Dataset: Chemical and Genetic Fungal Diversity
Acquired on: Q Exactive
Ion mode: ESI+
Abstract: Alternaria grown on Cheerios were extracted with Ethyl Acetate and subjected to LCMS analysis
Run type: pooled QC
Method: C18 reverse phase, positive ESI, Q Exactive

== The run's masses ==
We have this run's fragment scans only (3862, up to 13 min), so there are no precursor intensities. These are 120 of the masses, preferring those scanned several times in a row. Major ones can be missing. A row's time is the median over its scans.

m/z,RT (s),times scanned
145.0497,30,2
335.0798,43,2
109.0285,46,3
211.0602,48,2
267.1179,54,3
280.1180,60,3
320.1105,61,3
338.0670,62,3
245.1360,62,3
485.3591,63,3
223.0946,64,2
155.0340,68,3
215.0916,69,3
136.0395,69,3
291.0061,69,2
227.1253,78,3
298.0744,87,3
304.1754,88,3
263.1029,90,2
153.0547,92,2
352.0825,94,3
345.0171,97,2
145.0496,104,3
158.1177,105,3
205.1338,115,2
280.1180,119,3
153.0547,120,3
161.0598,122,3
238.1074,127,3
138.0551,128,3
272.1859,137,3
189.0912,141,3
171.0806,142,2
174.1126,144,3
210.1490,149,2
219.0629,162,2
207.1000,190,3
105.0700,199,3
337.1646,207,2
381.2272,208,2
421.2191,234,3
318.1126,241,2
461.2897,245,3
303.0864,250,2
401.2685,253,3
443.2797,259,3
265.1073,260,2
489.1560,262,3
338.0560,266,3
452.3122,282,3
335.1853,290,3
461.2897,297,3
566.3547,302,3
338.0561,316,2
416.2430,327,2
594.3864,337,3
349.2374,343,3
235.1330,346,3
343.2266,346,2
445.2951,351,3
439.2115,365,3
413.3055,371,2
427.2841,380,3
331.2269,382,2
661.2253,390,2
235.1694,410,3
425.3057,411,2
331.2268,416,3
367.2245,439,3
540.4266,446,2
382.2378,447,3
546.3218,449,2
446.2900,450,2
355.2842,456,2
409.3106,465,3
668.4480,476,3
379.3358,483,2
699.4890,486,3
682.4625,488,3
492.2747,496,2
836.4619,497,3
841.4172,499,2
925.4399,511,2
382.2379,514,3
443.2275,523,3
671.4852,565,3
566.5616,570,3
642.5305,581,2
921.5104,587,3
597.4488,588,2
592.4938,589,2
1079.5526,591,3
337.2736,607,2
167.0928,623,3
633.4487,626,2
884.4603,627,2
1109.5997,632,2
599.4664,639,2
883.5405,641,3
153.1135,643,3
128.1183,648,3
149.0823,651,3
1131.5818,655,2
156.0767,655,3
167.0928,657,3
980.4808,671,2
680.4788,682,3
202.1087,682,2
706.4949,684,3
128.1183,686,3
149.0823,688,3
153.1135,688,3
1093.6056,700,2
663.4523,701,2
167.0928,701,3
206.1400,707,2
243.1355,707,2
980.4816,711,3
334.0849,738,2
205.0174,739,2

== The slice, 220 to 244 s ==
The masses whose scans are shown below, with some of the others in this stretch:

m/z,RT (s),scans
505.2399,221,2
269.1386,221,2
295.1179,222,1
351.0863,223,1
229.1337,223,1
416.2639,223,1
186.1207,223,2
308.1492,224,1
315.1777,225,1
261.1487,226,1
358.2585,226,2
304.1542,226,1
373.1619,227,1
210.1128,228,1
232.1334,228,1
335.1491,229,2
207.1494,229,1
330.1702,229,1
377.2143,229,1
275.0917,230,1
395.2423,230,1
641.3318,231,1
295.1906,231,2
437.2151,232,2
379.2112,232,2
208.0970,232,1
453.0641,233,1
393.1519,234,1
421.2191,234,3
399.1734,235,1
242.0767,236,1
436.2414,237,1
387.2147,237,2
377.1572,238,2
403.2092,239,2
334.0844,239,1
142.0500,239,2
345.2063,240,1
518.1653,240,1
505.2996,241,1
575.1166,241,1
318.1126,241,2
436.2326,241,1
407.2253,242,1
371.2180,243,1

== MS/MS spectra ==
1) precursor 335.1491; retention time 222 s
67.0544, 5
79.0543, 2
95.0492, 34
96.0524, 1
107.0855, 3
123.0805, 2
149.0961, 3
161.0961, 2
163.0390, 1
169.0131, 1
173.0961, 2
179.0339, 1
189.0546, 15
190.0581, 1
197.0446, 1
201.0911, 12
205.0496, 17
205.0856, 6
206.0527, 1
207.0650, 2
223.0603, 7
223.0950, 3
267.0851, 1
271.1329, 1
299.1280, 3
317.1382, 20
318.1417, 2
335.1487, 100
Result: Fragment formulas: 317.1382 C18H21O5+, 205.0496 C11H9O4+, 189.0546 C11H9O3+, 95.0492 C6H7O+. The ion is C18H23O6+. Estimated probability 0.99.

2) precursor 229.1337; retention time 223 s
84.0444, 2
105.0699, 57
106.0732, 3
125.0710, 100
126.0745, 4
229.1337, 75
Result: Fragment formulas: 125.0710 C6H9N2O+, 105.0699 C8H9+. C14H17N2O+; most likely C14H16N2O as [M+H]+. No structure assigned. Estimated probability 0.88.

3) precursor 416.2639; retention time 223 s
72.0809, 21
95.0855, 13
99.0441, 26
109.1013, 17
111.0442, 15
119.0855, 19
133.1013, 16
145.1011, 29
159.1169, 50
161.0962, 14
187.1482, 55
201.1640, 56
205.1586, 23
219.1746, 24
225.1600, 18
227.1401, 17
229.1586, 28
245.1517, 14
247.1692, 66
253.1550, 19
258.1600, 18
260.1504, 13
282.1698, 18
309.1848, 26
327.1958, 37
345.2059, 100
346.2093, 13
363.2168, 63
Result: Fragment formulas: 363.2168 C21H31O5+, 345.2059 C21H29O4+. The ion is C21H38NO7+. Estimated probability 0.93.

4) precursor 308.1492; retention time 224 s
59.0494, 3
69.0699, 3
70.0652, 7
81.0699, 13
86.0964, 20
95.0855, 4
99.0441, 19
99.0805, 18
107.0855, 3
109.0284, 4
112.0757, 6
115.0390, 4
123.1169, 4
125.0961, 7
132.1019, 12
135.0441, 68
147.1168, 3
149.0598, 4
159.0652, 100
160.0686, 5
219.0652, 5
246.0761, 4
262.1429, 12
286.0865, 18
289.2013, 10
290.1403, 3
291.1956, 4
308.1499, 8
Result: C16H22NO5+; most likely C16H21NO5 as [M+H]+. No structure assigned. Estimated probability 0.97. Likely class: Carboxylic acids and derivatives.

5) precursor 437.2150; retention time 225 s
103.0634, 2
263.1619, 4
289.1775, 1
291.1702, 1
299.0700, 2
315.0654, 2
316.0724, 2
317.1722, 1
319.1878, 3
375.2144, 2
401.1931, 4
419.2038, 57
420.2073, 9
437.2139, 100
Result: Assigned ions: 419.2038 C21H32NaO7+, 319.1878 C17H28NaO4+, 263.1619 C14H24NaO3+. C21H34NaO8+; most likely C21H34O8 as [M+Na]+. No structure assigned. Estimated probability 0.97.

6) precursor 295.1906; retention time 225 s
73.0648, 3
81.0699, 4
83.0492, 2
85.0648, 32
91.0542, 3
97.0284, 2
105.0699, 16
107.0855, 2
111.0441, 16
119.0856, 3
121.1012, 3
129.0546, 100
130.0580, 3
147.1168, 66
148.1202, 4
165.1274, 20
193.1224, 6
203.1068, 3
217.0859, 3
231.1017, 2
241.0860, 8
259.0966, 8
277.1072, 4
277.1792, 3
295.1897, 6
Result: C17H27O4+; most likely C17H26O4 as [M+H]+. No structure assigned. Estimated probability 0.77.

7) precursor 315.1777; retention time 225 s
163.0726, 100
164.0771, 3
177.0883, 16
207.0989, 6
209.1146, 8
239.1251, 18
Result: The ion is C12H23N6O4+. Another ion of the same compound would help confirm this. Estimated probability 0.93.

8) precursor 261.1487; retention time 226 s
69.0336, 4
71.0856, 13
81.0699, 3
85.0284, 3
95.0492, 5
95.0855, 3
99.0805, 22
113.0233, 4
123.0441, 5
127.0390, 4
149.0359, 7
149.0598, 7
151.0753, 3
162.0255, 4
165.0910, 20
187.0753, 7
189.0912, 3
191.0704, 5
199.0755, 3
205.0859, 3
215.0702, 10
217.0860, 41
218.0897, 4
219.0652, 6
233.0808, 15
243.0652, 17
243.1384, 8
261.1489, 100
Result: The ion is C16H21O3+. Estimated probability 0.99.

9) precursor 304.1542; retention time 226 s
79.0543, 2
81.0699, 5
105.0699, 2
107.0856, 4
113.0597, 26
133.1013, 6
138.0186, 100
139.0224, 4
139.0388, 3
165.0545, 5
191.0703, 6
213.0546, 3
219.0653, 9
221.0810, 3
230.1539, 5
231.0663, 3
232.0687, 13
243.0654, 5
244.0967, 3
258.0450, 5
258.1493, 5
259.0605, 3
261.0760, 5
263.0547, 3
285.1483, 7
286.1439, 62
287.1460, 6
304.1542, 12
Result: C17H22NO4+; most likely C17H21NO4 as [M+H]+. No structure assigned. Estimated probability 0.99.
Candidates for C17H21NO4 [M+H]+, with the chance of each: Solanapyrone F, CC1C=CC2CC(O)CCC2C1c1cc(N)c(C=O)c(=O)o1, p=11% | something else, p=89%

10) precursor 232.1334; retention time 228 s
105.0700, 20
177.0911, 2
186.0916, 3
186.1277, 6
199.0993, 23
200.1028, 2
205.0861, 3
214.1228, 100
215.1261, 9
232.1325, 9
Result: C14H18NO2+; most likely C14H17NO2 as [M+H]+. No structure assigned. Estimated probability 0.87.

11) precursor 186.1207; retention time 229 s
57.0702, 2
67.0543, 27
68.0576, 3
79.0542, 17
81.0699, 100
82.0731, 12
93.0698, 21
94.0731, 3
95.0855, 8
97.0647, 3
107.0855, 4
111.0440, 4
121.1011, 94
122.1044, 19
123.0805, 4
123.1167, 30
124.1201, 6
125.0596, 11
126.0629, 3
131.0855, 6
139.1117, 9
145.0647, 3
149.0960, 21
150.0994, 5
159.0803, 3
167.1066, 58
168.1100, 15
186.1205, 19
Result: C10H17O3+; most likely C10H16O3 as [M+H]+. No structure assigned. What was isolated is the M+1 isotope of that ion. Estimated probability 0.88.

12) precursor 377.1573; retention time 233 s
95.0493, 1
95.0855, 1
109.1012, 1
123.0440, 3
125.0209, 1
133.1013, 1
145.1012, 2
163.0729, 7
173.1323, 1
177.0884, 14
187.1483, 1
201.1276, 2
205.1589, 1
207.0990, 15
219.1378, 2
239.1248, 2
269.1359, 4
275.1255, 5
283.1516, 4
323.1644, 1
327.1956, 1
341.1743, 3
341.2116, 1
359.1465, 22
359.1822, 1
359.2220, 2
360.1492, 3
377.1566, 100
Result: Precursor loses H2O to 359.1465. C18H26NaO7+; most likely C18H26O7 as [M+Na]+. No structure assigned. Estimated probability 0.80.

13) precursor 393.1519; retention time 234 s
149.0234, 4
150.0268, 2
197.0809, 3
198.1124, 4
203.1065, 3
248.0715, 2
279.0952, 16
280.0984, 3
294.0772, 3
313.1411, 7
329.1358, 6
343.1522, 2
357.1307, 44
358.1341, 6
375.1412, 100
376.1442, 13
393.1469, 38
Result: C18H26NaO8+; most likely C18H26O8 as [M+Na]+. No structure assigned. Estimated probability 0.97.
Candidates for C18H26O8 [M+Na]+, with the chance of each: O=C(O)C1CCC(CCC2CCC(C(=O)O)C(C(=O)O)C2)CC1C(=O)O, p=7% | O=C(O)CCC1(CCC(=O)O)C=CCCC1(CCC(=O)O)CCC(=O)O (in silico), p=5% | C=CCCCCCCCCC1CC2(OC(=O)C(O)C2(O)C(=O)O)C(=O)O1, p=4% | CC(C1CCCC(C(=O)O)C1C(=O)O)C1CCCC(C(=O)O)C1C(=O)O, p=4% | something else, p=80%

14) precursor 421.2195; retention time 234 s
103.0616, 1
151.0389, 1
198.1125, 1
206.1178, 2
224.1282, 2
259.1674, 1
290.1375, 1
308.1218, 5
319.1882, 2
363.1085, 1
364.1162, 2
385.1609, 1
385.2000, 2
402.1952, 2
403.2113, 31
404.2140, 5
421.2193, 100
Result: C21H34NaO7+; most likely C21H34O7 as [M+Na]+. No structure assigned.

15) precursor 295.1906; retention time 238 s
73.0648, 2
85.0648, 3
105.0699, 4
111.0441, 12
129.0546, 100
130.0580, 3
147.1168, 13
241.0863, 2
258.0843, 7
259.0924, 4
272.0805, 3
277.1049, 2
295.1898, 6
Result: Assigned product ions: 147.1168 C11H15+, 129.0546 C6H9O3+, 111.0441 C6H7O2+. C17H27O4+; most likely C17H26O4 as [M+H]+. No structure assigned. Estimated probability 0.84.

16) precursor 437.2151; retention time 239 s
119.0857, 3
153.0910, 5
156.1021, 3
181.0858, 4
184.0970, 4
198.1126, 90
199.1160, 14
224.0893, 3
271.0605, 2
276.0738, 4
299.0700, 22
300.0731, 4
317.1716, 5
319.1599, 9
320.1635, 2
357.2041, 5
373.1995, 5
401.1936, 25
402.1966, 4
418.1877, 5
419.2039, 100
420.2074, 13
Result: Precursor loses H2O to 419.2039, 2 H2O to 401.1936.

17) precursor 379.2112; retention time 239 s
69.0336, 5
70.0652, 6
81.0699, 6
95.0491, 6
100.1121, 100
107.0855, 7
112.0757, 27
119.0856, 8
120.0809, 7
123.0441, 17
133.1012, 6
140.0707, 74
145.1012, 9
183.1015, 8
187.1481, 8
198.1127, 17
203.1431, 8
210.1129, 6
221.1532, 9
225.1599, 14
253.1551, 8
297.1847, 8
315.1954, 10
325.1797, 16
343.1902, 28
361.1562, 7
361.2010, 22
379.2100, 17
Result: Precursor loses H2O to 361.2010, 2 H2O to 343.1902, 3 H2O to 325.1797. Best ion formula, uncertain: C21H31O6+. Some main peaks are unassigned, so the spectrum may be mixed.

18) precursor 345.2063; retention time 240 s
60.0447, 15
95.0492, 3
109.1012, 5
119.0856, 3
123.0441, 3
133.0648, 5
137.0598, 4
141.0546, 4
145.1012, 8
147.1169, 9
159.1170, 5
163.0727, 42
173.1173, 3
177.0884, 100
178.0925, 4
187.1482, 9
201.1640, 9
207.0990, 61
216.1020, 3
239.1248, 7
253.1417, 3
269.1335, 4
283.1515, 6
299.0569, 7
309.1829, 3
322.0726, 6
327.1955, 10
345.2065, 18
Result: The ion is C21H29O4+. A better scan would help confirm this. Some main peaks are unassigned, so the spectrum may be mixed.

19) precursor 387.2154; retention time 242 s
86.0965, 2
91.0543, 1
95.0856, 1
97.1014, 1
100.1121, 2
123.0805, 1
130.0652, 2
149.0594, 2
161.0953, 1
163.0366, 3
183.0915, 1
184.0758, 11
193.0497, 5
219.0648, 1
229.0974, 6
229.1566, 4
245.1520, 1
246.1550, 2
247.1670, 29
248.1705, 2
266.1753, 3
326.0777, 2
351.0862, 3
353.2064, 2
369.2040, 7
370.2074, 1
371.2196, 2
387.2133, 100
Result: Precursor loses H2O to 369.2040. By mass alone: 130.0652 C9H8N+, 100.1121 C6H14N+, 86.0965 C5H12N+.

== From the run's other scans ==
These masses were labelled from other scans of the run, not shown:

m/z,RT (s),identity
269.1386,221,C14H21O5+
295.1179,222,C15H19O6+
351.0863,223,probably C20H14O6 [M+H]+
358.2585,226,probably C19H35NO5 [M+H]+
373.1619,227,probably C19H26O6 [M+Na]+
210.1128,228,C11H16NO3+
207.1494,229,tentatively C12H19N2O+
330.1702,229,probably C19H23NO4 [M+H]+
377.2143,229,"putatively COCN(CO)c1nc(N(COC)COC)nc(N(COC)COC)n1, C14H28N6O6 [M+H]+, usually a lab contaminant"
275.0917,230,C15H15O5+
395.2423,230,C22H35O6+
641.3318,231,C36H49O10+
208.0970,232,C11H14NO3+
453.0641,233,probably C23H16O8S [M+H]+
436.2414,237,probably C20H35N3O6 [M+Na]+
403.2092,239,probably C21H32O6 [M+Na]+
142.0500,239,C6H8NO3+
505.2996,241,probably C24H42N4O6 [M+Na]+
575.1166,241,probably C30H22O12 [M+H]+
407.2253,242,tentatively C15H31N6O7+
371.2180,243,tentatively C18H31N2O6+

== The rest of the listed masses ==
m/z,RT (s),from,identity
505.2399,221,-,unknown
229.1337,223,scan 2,probably C14H16N2O [M+H]+
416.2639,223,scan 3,C21H38NO7+
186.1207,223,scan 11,perhaps an isotope peak of C10H17O3+
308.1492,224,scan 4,probably C16H21NO5 [M+H]+
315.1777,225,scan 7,probably C12H23N6O4+
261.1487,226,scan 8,C16H21O3+
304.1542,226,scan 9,probably C17H21NO4 [M+H]+
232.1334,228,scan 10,probably C14H17NO2 [M+H]+
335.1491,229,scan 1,C18H23O6+
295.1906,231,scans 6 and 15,probably C17H26O4 [M+H]+
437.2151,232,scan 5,probably C21H34O8 [M+Na]+
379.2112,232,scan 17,tentatively C21H31O6+ (the spectrum may be mixed)
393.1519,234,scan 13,probably C18H26O8 [M+Na]+
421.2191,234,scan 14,probably C21H34O7 [M+Na]+
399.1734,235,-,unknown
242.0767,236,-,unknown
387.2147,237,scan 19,unknown
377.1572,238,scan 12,probably C18H26O7 [M+Na]+
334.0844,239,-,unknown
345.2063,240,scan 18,probably C21H29O4+ (the spectrum may be mixed)
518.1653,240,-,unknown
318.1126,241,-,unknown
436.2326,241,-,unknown